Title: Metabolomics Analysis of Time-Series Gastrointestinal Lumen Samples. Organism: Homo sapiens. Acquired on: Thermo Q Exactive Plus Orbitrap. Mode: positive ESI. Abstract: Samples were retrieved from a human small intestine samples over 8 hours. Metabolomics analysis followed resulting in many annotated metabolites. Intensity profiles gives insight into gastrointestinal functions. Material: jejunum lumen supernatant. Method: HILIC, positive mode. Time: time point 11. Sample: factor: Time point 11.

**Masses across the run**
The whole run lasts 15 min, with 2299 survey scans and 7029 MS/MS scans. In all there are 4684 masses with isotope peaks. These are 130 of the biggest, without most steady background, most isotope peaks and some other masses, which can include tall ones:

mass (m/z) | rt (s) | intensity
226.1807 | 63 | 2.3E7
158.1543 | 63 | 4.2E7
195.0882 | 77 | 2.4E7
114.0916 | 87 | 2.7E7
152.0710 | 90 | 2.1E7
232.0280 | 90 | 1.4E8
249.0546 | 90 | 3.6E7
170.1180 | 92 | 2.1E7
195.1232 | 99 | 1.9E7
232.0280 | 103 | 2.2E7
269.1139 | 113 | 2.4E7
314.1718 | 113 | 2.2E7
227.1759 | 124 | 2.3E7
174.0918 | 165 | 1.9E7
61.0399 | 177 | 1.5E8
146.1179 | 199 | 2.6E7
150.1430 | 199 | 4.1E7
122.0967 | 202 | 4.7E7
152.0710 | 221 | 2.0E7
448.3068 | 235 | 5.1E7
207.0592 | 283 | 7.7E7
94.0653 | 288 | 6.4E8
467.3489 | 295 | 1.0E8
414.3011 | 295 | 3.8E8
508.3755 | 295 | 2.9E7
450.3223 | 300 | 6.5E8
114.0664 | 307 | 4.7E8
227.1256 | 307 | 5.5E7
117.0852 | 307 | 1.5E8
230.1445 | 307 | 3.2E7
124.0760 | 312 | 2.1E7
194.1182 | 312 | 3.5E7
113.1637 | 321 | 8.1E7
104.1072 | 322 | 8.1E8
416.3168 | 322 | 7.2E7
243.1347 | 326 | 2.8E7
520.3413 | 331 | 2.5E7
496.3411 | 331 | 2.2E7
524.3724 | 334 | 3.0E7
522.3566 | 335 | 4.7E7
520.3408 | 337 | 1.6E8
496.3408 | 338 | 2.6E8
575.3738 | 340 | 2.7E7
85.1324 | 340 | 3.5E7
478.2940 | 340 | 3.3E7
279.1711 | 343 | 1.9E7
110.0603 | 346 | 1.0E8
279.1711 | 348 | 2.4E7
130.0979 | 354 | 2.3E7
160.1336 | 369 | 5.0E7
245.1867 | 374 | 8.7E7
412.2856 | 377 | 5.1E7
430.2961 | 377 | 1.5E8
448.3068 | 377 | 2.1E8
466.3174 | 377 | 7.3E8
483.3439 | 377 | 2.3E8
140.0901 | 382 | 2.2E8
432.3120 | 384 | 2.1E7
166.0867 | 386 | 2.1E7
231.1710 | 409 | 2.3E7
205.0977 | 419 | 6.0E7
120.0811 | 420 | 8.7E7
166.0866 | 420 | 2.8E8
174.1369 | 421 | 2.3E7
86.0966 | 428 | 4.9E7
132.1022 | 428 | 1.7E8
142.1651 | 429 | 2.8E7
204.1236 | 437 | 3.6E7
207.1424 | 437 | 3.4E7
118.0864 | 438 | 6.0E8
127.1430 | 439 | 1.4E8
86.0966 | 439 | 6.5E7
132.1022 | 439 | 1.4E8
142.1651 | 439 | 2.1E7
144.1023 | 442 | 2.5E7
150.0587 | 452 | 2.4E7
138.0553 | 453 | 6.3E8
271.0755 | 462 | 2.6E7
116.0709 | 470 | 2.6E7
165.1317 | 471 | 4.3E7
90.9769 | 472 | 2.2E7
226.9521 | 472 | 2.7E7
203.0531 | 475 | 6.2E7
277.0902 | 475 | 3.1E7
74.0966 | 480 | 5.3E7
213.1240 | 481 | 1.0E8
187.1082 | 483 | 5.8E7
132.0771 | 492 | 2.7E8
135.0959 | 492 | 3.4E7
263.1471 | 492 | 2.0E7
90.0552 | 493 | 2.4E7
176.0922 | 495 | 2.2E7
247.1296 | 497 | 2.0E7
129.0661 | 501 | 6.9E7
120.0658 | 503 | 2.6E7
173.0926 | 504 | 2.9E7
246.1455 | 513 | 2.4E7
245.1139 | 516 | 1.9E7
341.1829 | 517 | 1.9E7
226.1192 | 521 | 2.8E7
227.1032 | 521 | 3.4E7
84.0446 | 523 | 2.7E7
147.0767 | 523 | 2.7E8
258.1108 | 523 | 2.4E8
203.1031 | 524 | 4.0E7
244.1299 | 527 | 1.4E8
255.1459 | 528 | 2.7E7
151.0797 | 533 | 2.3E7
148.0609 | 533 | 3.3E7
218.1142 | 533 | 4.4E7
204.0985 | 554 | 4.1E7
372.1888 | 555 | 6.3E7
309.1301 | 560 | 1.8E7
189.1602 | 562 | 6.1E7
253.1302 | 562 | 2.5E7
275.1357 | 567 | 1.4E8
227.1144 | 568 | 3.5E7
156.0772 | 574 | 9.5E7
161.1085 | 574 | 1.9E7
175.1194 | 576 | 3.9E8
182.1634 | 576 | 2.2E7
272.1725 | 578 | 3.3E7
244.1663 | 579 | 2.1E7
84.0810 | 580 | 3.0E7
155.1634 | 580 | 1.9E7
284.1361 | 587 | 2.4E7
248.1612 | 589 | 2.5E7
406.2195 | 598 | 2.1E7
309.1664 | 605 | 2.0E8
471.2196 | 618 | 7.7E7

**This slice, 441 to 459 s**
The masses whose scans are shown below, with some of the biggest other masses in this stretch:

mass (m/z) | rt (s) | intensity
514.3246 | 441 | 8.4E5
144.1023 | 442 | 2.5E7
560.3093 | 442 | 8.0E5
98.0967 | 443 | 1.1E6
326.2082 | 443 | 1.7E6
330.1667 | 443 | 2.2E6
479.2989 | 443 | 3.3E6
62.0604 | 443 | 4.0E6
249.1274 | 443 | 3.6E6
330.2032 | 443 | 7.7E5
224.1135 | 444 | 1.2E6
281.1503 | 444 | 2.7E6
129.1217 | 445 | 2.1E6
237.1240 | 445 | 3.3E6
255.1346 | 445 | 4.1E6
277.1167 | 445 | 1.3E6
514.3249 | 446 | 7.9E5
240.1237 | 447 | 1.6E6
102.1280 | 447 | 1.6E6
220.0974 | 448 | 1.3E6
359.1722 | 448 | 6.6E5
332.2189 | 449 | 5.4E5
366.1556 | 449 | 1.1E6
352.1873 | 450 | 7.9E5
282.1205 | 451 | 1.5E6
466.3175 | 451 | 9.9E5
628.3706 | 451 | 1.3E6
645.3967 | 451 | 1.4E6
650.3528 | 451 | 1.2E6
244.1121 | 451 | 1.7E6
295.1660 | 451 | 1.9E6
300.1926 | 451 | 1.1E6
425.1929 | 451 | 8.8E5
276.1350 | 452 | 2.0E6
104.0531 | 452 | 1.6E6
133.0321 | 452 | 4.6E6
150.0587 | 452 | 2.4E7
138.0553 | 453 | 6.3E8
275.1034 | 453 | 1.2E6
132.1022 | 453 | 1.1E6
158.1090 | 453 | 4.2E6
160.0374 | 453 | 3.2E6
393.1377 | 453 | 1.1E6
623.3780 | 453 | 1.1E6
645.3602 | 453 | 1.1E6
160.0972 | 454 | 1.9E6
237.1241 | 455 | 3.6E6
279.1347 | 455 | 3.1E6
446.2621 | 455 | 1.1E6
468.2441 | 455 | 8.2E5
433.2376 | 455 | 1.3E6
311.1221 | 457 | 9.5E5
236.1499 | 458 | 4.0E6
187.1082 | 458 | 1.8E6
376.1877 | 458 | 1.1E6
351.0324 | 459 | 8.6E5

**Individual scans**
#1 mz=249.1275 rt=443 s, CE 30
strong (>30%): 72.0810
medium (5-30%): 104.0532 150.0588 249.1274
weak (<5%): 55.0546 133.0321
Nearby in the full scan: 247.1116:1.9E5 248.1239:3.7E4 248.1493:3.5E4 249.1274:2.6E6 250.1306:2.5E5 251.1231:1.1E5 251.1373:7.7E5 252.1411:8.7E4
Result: Level 2: C10H20N2O3S | [M+H]+ | CSCCC(NC(=O)C(N)C(C)C)C(=O)O. Class: Organic acids and derivatives > Carboxylic acids and derivatives.
Fragment ions: 55.0546 C4H7+ loss of C6H14N2O3S; 72.0810 C4H10N+ valine immonium; 104.0532 C4H10NS+ loss of C6H11NO3; 133.0321 C5H9O2S+ (piece *C(CCSC)C(=O)O); 150.0588 C5H12NO2S+ (piece *NC(CCSC)C(=O)O); 249.1274 precursor

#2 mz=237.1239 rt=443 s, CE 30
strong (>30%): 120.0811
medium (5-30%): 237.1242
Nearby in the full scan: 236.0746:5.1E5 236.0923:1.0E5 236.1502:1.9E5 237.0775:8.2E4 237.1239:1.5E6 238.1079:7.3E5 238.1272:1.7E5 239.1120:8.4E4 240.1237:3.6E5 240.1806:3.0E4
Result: Ion formula C12H17N2O3+; adduct and structure open.
Fragment ions: 120.0811 C8H10N+ loss of C4H7NO3; 237.1242 precursor

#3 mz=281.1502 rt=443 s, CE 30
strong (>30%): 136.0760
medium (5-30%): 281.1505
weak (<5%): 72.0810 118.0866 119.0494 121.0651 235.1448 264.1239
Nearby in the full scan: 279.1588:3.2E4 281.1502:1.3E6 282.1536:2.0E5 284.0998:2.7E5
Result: Putatively Tyrosyl-Valine (C14H20N2O4, [M+H]+): CC(C)C(NC(=O)C(N)Cc1ccc(O)cc1)C(=O)O. Class: Organic acids and derivatives > Carboxylic acids and derivatives.
Fragment ions: 72.0810 C4H10N+ valine immonium; 118.0866 C5H12NO2+ (piece *NC(C(=O)O)C(C)C); 119.0494 C8H7O+ loss of C6H14N2O3; 121.0651 C8H9O+ loss of C6H12N2O3; 136.0760 C8H10NO+ tyrosine immonium; 235.1448 C13H19N2O2+ loss of CH2O2; 264.1239 C14H18NO4+ loss of NH3; 281.1505 precursor

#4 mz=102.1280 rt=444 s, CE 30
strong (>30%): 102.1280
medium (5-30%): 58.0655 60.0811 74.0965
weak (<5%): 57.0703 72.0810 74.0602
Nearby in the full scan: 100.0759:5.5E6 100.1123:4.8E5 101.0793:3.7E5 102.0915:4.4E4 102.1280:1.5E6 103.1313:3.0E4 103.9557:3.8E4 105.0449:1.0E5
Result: Ion formula C6H16N+; adduct and structure open. Class: Organonitrogen compounds.
Fragment ions: 57.0703 C4H9+ loss of C2H7N; 58.0655 C3H8N+ loss of C3H8; 60.0811 C3H10N+ loss of C3H6; 72.0810 C4H10N+ loss of C2H6; 74.0965 C4H12N+ loss of C2H4; 102.1280 precursor

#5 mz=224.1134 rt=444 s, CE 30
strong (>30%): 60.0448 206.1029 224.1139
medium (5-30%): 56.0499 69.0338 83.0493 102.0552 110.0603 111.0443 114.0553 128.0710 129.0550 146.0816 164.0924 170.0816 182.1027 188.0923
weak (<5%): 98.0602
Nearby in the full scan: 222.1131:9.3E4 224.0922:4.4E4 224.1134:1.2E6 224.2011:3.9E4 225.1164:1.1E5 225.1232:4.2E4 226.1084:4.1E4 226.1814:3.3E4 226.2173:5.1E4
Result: Likely formula C8H17NO6 ([M+H]+, ion C8H18NO6+). Class: Organooxygen compounds.
Ranked candidates for C8H17NO6 [M+H]+: N-(1,3,4,5,6-pentahydroxyhexan-2-yl)acetamide, CC(=O)NC(CO)C(O)C(O)C(O)CO, p=0.45; N-[(2S,3R,4R,5R)-2,3,4,5,6-pentahydroxyhexyl]acetamide, CC(=O)NCC(O)C(O)C(O)C(O)CO, p=0.10; CC(=O)NC(CO)C(O)C(CO)OCO, p=0.04; other, p=0.41
Fragment ions: 56.0499 C3H6N+ loss of C5H12O6; 60.0448 C2H6NO+ loss of C6H12O5; 69.0338 C4H5O+; 83.0493 C5H7O+; 98.0602 C5H8NO+; 102.0552 C4H8NO2+ loss of C4H10O4; 110.0603 C6H8NO+; 111.0443 C6H7O2+; 114.0553 C5H8NO2+; 128.0710 C6H10NO2+; 129.0550 C6H9O3+; 146.0816 C6H12NO3+ loss of C2H6O3; 164.0924 C6H14NO4+ loss of C2H4O2; 170.0816 C8H12NO3+ loss of 3 H2O; 182.1027 C6H16NO5+ loss of C2H2O; 188.0923 C8H14NO4+ loss of 2 H2O; 206.1029 C8H16NO5+ loss of H2O; 224.1139 precursor

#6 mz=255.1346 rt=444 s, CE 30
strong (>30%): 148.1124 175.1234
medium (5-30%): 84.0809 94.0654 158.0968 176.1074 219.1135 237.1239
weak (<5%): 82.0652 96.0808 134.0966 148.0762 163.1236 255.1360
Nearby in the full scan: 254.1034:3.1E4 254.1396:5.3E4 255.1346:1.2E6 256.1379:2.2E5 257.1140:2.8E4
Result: Likely pyrraline, NC(CCCCn1c(C=O)ccc1CO)C(=O)O (C12H18N2O4, [M+H]+). Class: Carboxylic acids and derivatives.
Ranked candidates for C12H18N2O4 [M+H]+: pyrraline, NC(CCCCn1c(C=O)ccc1CO)C(=O)O, p=0.70; NC(CCCCc1cc(CO)[nH]c1C=O)C(=O)O, p=0.04; other, p=0.26
Fragment ions: 84.0809 C5H10N+ loss of C7H9NO4; 94.0654 C6H8N+ loss of C6H11NO4; 148.1124 C10H14N+ loss of C2H5NO4; 158.0968 C11H12N+; 175.1234 C11H15N2+ loss of CH4O4; 176.1074 C11H14NO+ loss of CH5NO3; 219.1135 C12H15N2O2+ loss of 2 H2O; 237.1239 C12H17N2O3+ loss of H2O; 255.1360 precursor

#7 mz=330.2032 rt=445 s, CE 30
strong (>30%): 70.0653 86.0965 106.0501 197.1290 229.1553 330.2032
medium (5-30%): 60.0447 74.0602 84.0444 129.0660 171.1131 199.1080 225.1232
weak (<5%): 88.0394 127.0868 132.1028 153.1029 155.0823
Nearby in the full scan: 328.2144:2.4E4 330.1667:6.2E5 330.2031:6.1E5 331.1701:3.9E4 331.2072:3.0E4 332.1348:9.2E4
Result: Likely formula C15H27N3O5 ([M+H]+, ion C15H28N3O5+).
Ranked candidates for C15H27N3O5 [M+H]+: Thr-Pro-Ile, CCC(C)C(NC(=O)C1CCCN1C(=O)C(N)C(C)O)C(=O)O, p=0.11; other, p=0.89
Fragment ions: 60.0447 C2H6NO+; 70.0653 C4H8N+; 74.0602 C3H8NO+; 84.0444 C4H6NO+; 86.0965 C5H12N+; 88.0394 C3H6NO2+; 106.0501 C3H8NO3+; 127.0868 C6H11N2O+; 129.0660 C5H9N2O2+; 153.1029 C8H13N2O+ loss of C7H15NO4; 171.1131 C8H15N2O2+ loss of C7H13NO3; 197.1290 C10H17N2O2+ loss of C5H11NO3; 199.1080 C9H15N2O3+ loss of C6H13NO2; 225.1232 C11H17N2O3+ loss of C4H11NO2; 229.1553 C11H21N2O3+ loss of C4H7NO2; 330.2032 precursor

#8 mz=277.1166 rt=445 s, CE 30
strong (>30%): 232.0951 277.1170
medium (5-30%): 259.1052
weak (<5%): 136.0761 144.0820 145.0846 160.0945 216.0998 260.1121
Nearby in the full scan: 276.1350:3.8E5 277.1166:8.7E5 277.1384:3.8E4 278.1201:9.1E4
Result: Comes out with scan 6, and the two masses fit one molecule, C12H18N2O4, as [M+H]+ there and [M+Na]+ here. Tentatively pyrraline, NC(CCCCn1c(C=O)ccc1CO)C(=O)O or a related isomer (C12H18N2O4, [M+Na]+).
Ranked candidates for C12H18N2O4 [M+Na]+: pyrraline, NC(CCCCn1c(C=O)ccc1CO)C(=O)O, p=0.21; Furosine, NC(CCCCNCC(=O)c1ccco1)C(=O)O, p=0.12; Pyridosine, Cc1cc(=O)c(O)cn1CCCCC(N)C(=O)O, p=0.07; other, p=0.60
Fragment ions: 232.0951 C11H15NNaO3+ loss of CH3NO; 259.1052 C12H16N2NaO3+ loss of H2O; 277.1170 precursor

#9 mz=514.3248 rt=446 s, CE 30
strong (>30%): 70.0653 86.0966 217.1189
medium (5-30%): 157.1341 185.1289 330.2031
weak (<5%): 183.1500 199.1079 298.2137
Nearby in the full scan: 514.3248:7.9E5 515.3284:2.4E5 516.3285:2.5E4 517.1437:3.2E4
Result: Likely formula C24H43N5O7 ([M+H]+, ion C24H44N5O7+). Class: Polypeptides.
Fragment ions: 70.0653 C4H8N+; 86.0966 C5H12N+; 157.1341 C8H17N2O+; 185.1289 C9H17N2O2+; 217.1189 C9H17N2O4+; 330.2031 C15H28N3O5+ loss of C9H16N2O2

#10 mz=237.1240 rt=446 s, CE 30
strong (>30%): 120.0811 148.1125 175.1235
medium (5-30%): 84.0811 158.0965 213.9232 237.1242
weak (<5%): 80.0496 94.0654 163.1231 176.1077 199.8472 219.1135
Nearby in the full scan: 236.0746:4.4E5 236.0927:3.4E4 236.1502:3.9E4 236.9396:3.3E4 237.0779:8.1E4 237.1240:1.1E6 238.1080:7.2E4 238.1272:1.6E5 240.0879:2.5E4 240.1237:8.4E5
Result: Comes out with scan 6, whose fragments include this mass, so it may be a piece formed before the scan. From this scan alone: Likely formula C12H16N2O3 ([M+H]+, ion C12H17N2O3+).
Ranked candidates for C12H16N2O3 [M+H]+: Ala-phe, CC(N)C(=O)NC(Cc1ccccc1)C(=O)O, p=0.17; other, p=0.83
Fragment ions: 80.0496 C5H6N+ loss of C7H11NO3; 84.0811 C5H10N+ loss of C7H7NO3; 94.0654 C6H8N+ loss of C6H9NO3; 120.0811 C8H10N+ loss of C4H7NO3; 148.1125 C10H14N+ loss of C2H3NO3; 158.0965 C11H12N+ loss of CH5NO3; 175.1235 C11H15N2+ loss of CH2O3; 176.1077 C11H14NO+ loss of CH3NO2; 219.1135 C12H15N2O2+ loss of H2O; 237.1242 precursor

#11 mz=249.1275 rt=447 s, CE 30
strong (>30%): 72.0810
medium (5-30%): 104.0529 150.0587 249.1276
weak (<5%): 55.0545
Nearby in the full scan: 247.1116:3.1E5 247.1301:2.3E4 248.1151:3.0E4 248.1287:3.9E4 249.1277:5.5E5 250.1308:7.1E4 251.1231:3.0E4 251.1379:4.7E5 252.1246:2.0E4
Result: C10H20N2O3S, [M+H]+, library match (level 2). SMILES CSCCC(NC(=O)C(N)C(C)C)C(=O)O. Belongs to Organic acids and derivatives / Carboxylic acids and derivatives.
Fragment ions: 55.0545 C4H7+ loss of C6H14N2O3S; 72.0810 C4H10N+ valine immonium; 104.0529 C4H10NS+ loss of C6H11NO3; 150.0587 C5H12NO2S+ (piece *NC(CCSC)C(=O)O); 249.1276 precursor

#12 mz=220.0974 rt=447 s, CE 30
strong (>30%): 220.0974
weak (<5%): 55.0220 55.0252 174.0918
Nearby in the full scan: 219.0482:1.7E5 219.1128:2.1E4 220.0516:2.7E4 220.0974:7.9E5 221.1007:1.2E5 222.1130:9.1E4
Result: Ion formula C12H14NO3+; adduct and structure open.
Fragment ions: 174.0918 C11H12NO+ loss of CH2O2; 220.0974 precursor

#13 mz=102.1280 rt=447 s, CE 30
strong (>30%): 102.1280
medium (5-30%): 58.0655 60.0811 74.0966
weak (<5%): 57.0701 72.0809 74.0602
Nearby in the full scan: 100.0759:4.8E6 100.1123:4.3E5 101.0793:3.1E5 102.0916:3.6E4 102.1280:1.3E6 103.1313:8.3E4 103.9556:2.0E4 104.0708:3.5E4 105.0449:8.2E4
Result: Ion formula C6H16N+; adduct and structure open. Class: Organonitrogen compounds.
Fragment ions: 57.0701 C4H9+ loss of C2H7N; 58.0655 C3H8N+ loss of C3H8; 60.0811 C3H10N+ loss of C3H6; 72.0809 C4H10N+ loss of C2H6; 74.0966 C4H12N+ loss of C2H4; 102.1280 precursor

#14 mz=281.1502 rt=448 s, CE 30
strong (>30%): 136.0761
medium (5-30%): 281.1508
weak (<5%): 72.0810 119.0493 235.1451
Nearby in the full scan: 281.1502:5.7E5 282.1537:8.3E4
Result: [M+H]+ of Tyrosyl-Valine (C14H20N2O4); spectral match. CC(C)C(NC(=O)C(N)Cc1ccc(O)cc1)C(=O)O No standard was run, so an isomer is possible. Compound class: Organic acids and derivatives > Carboxylic acids and derivatives.
Fragment ions: 72.0810 C4H10N+ valine immonium; 119.0493 C8H7O+ loss of C6H14N2O3; 136.0761 C8H10NO+ tyrosine immonium; 235.1451 C13H19N2O2+ loss of CH2O2; 281.1508 precursor

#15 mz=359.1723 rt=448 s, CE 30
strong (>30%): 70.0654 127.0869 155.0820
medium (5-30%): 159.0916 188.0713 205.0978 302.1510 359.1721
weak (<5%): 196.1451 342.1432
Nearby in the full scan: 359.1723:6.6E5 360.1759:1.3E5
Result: [M+H]+ of C18H22N4O4; probably NCC(=O)N1CCCC1C(=O)NC(Cc1c[nH]c2ccccc12)C(=O)O or a near isomer. Class: Carboxylic acids and derivatives.
Fragment ions: 70.0654 C4H8N+; 127.0869 C6H11N2O+; 155.0820 C7H11N2O2+; 159.0916 C10H11N2+; 188.0713 C11H10NO2+ loss of C7H13N3O2; 205.0978 C11H13N2O2+ loss of C7H10N2O2; 302.1510 C16H20N3O3+ loss of C2H3NO; 359.1721 precursor

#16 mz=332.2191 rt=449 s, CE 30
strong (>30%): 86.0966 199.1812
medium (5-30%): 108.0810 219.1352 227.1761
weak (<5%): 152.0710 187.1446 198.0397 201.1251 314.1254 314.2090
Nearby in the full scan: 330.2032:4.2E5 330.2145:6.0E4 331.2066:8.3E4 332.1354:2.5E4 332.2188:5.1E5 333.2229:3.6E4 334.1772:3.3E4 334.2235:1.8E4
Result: Likely formula C15H29N3O5 ([M+H]+, ion C15H30N3O5+). Class: Polypeptides.
Fragment ions: 86.0966 C5H12N+; 108.0810 C7H10N+; 152.0710 C8H10NO2+; 199.1812 C11H23N2O+ loss of C4H7NO4; 219.1352 C9H19N2O4+ loss of C6H11NO; 227.1761 C12H23N2O2+ loss of C3H7NO3

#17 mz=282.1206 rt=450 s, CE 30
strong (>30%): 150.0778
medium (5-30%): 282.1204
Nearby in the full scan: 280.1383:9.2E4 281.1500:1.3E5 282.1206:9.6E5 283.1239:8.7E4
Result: Ion formula C11H16N5O4+; adduct and structure open. Class: Purine nucleosides.
Fragment ions: 150.0778 C6H8N5+ loss of C5H8O4; 282.1204 precursor

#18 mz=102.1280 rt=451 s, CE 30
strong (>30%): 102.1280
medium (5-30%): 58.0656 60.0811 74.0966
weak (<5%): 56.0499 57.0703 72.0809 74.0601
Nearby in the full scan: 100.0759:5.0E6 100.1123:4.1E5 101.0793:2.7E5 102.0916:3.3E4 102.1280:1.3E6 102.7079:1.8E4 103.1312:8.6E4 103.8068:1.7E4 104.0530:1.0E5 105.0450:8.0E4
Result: Ion formula C6H16N+; adduct and structure open. Class: Organonitrogen compounds.
Fragment ions: 57.0703 C4H9+ loss of C2H7N; 58.0656 C3H8N+ loss of C3H8; 60.0811 C3H10N+ loss of C3H6; 72.0809 C4H10N+ loss of C2H6; 74.0966 C4H12N+ loss of C2H4; 102.1280 precursor

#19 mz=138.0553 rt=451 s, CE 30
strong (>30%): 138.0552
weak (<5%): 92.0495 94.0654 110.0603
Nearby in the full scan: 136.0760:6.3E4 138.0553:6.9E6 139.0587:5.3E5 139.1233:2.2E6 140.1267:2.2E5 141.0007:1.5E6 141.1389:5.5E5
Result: Ion formula C7H8NO2+; adduct and structure open. Class: Pyridines and derivatives.
Fragment ions: 92.0495 C6H6N+ loss of CH2O2; 94.0654 C6H8N+ loss of CO2; 110.0603 C6H8NO+ loss of CO; 138.0552 precursor

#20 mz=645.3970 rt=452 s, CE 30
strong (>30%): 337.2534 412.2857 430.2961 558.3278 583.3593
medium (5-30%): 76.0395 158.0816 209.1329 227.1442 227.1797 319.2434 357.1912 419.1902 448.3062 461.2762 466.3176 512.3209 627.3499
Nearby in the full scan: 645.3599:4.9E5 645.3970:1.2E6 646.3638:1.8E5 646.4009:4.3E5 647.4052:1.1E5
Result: Likely formula C32H53NO11 ([M+NH4]+, ion C32H57N2O11+).
Ranked candidates for C32H53NO11 [M+NH4]+: CC(CCC(=O)NCC(=O)O)C1CCC2C3C(O)CC4CC(OC5OC(CO)C(O)C(O)C5O)CCC4(C)C3CC(O)C12C (in silico), p=0.14; other, p=0.86
Fragment ions: 76.0395 C2H6NO2+; 158.0816 C7H12NO3+; 209.1329 C16H17+; 227.1442 C16H19O+; 227.1797 C17H23+; 319.2434 C24H31+; 337.2534 C24H33O+; 357.1912 C18H29O7+; 448.3062 C26H42NO5+ loss of C6H15NO6; 461.2762 C23H41O9+ loss of C9H16N2O2; 466.3176 C26H44NO6+ loss of C6H13NO5; 558.3278 C28H48NO10+ loss of C4H9NO; 583.3593 C30H51N2O9+ loss of C2H6O2

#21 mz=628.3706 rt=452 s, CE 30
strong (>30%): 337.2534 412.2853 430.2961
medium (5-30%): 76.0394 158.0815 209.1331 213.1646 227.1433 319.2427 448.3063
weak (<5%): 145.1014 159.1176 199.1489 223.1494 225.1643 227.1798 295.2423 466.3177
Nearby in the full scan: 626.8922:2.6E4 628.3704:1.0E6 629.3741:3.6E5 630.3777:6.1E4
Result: Comes out with scan 20, and together they fit one molecule, C32H53NO11, as [M+NH4]+ there and [M+H]+ here. That would make the ion C32H54NO11+.
Ranked candidates for C32H53NO11 [M+H]+: CC(CCC(=O)NCC(=O)O)C1CCC2C3C(O)CC4CC(OC5OC(CO)C(O)C(O)C5O)CCC4(C)C3CC(O)C12C (in silico), p=0.08; CC(CCC(=O)NCC(=O)O)C1CCC2C3C(O)CC4CC(O)CCC4(C)C3CC(OC3OC(CO)C(O)C(O)C3O)C12C (in silico), p=0.03; other, p=0.89
Fragment ions: 76.0394 C2H6NO2+; 158.0815 C7H12NO3+; 209.1331 C16H17+; 213.1646 C16H21+; 227.1433 C16H19O+; 319.2427 C24H31+; 337.2534 C24H33O+; 430.2961 C26H40NO4+ loss of C6H14O7; 448.3063 C26H42NO5+ loss of C6H12O6; 466.3177 C26H44NO6+ loss of C6H10O5

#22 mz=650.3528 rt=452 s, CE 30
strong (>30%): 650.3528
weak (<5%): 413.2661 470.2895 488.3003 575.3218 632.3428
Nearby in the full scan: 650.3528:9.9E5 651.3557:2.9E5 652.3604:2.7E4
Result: Elutes with scan 20, and the two masses fit one molecule, C32H53NO11, as [M+NH4]+ there and [M+Na]+ here. The ion is then C32H53NNaO11+.
Ranked candidates for C32H53NO11 [M+Na]+: CC(CCC(=O)NCC(=O)O)C1CCC2C3C(O)CC4CC(OC5OC(CO)C(O)C(O)C5O)CCC4(C)C3CC(O)C12C (in silico), p=0.10; other, p=0.90
Fragment ions: 413.2661 C24H38NaO4+; 470.2895 C26H41NNaO5+ loss of C6H12O6; 488.3003 C26H43NNaO6+ loss of C6H10O5; 632.3428 C32H51NNaO10+ loss of H2O; 650.3528 precursor

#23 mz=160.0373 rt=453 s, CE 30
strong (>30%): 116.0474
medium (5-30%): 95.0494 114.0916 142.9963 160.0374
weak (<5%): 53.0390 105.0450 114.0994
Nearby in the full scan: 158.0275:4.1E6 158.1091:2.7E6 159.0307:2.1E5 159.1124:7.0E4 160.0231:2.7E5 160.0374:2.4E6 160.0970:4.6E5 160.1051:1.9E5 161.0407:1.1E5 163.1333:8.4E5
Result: Comes out with scan 19, and together they fit one molecule, C7H7NO2, as [M+H]+ there and [M+Na]+ here. Likely phenylcarbamic acid, O=C(O)Nc1ccccc1 (C7H7NO2, [M+Na]+).
Ranked candidates for C7H7NO2 [M+Na]+: phenylcarbamic acid, O=C(O)Nc1ccccc1, p=0.72; other, p=0.28
Fragment ions: 95.0494 C6H7O+ loss of CNNaO; 116.0474 C6H7NNa+ loss of CO2; 160.0374 precursor

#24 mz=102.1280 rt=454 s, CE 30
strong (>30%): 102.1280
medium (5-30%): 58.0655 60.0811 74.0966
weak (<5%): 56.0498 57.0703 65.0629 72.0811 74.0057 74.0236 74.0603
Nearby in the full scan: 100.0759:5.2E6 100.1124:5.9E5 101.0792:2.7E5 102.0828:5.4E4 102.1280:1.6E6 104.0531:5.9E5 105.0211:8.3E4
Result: Ion formula C6H16N+; adduct and structure open. Class: Organonitrogen compounds.
Fragment ions: 57.0703 C4H9+ loss of C2H7N; 58.0655 C3H8N+ loss of C3H8; 60.0811 C3H10N+ loss of C3H6; 72.0811 C4H10N+ loss of C2H6; 74.0966 C4H12N+ loss of C2H4; 102.1280 precursor

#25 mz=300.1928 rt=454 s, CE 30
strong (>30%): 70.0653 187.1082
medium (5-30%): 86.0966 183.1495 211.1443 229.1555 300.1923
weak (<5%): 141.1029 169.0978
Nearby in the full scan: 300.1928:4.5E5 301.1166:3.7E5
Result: Likely formula C14H25N3O4 ([M+H]+, ion C14H26N3O4+).
Ranked candidates for C14H25N3O4 [M+H]+: Ile-Pro-Ala, CCC(C)C(N)C(=O)N1CCCC1C(=O)NC(C)C(=O)O, p=0.16; Leu-Pro-Ala, CC(C)CC(N)C(=O)N1CCCC1C(=O)NC(C)C(=O)O, p=0.11; other, p=0.73
Fragment ions: 70.0653 C4H8N+; 86.0966 C5H12N+; 141.1029 C7H13N2O+ loss of C7H13NO3; 183.1495 C10H19N2O+ loss of C4H7NO3; 187.1082 C8H15N2O3+ loss of C6H11NO; 211.1443 C11H19N2O2+ loss of C3H7NO2; 229.1555 C11H21N2O3+ loss of C3H5NO; 300.1923 precursor

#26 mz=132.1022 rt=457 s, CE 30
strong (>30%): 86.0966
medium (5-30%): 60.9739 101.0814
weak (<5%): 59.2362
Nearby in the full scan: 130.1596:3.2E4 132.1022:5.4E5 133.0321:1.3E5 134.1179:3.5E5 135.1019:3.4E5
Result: Likely formula C6H13NO2 ([M+H]+, ion C6H14NO2+). Class: Carboxylic acids and derivatives.
Ranked candidates for C6H13NO2 [M+H]+: Isoleucine, CCC(C)C(N)C(=O)O, p=0.27; Leucine, CC(C)CC(N)C(=O)O, p=0.05; other, p=0.68
Fragment ions: 86.0966 C5H12N+ loss of CH2O2

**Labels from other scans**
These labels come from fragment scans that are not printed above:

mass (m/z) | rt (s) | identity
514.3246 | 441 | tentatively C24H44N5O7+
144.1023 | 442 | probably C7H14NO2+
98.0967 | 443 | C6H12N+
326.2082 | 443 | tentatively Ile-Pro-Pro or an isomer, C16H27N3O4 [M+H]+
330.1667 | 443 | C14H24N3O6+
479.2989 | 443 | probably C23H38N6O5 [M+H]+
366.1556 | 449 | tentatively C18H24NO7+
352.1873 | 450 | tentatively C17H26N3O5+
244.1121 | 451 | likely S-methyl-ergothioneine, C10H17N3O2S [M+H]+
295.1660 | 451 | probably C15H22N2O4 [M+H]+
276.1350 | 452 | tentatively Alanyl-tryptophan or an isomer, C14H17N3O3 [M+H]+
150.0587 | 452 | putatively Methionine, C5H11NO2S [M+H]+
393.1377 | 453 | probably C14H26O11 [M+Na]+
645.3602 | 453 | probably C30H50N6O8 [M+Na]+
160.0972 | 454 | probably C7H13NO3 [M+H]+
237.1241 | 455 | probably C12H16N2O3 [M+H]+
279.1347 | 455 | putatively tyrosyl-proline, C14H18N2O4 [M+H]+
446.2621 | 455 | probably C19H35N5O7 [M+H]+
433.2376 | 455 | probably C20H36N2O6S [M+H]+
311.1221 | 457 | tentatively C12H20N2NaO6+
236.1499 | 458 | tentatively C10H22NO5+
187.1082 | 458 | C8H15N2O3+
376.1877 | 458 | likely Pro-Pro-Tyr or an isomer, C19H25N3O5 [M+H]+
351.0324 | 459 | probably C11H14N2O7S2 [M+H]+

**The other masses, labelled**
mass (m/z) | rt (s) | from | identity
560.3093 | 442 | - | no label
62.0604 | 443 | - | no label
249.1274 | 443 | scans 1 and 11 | putatively CSCCC(NC(=O)C(N)C(C)C)C(=O)O, C10H20N2O3S [M+H]+
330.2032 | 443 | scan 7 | probably C15H27N3O5 [M+H]+
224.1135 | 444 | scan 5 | probably C8H17NO6 [M+H]+
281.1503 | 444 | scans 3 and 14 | putatively Tyrosyl-Valine, C14H20N2O4 [M+H]+
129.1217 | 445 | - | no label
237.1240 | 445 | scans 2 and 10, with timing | C12H17N2O3+, probably an in-source fragment of the molecule that gives 255.1346 (likely pyrraline)
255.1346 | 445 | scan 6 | likely pyrraline, C12H18N2O4 [M+H]+
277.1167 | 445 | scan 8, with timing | probably [M+Na]+ of the molecule that gives 255.1346 (likely pyrraline)
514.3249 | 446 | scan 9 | probably C24H43N5O7 [M+H]+
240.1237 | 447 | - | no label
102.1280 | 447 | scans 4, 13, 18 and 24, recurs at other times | C6H16N+ (perhaps background, or a peak's tail)
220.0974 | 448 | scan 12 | C12H14NO3+
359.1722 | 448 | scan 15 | likely NCC(=O)N1CCCC1C(=O)NC(Cc1c[nH]c2ccccc12)C(=O)O or an isomer, C18H22N4O4 [M+H]+
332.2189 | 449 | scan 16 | probably C15H29N3O5 [M+H]+
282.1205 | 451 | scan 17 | C11H16N5O4+
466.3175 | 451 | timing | probably an in-source fragment of the molecule that gives 645.3967 (C32H53NO11)
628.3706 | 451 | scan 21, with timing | probably [M+H]+ of the molecule that gives 645.3967 (C32H53NO11)
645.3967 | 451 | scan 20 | probably C32H53NO11 [M+NH4]+
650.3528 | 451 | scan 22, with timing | probably [M+Na]+ of the molecule that gives 645.3967 (C32H53NO11)
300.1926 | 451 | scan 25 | probably C14H25N3O4 [M+H]+
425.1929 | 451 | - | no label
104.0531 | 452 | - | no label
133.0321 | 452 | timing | probably [M+H-NH3]+ of the molecule that gives 150.0587 (putatively Methionine)
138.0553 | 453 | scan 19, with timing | probably [M+H]+ of the molecule that gives 160.0374 (likely phenylcarbamic acid)
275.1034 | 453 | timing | probably [2M+H]+ of the molecule that gives 160.0374 (likely phenylcarbamic acid)
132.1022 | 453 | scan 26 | probably C6H13NO2 [M+H]+
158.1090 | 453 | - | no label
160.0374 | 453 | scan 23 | likely phenylcarbamic acid, C7H7NO2 [M+Na]+
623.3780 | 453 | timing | probably [M+H]+ of the molecule that gives 645.3602 (C30H50N6O8)
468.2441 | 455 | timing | probably [M+Na]+ of the molecule that gives 446.2621 (C19H35N5O7)

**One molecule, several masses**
- At 445 s, 3 masses probably come from one molecule, likely pyrraline (C12H18N2O4): 255.1346 [M+H]+, 277.1167 [M+Na]+ and 237.1240 fragment.
- At 451 s, 4 masses probably come from one molecule, C32H53NO11: 645.3967 [M+NH4]+, 628.3706 [M+H]+, 650.3528 [M+Na]+ and 466.3175 fragment.
- At 452 s, 2 masses probably come from one molecule, putatively Methionine (C5H11NO2S): 150.0587 [M+H]+ and 133.0321 [M+H-NH3]+.
- At 453 s, 3 masses probably come from one molecule, likely phenylcarbamic acid (C7H7NO2): 160.0374 [M+Na]+, 138.0553 [M+H]+ and 275.1034 [2M+H]+.
- At 453 s, 2 masses probably come from one molecule, C30H50N6O8: 645.3602 [M+Na]+ and 623.3780 [M+H]+.
- At 455 s, 2 masses probably come from one molecule, C19H35N5O7: 446.2621 [M+H]+ and 468.2441 [M+Na]+.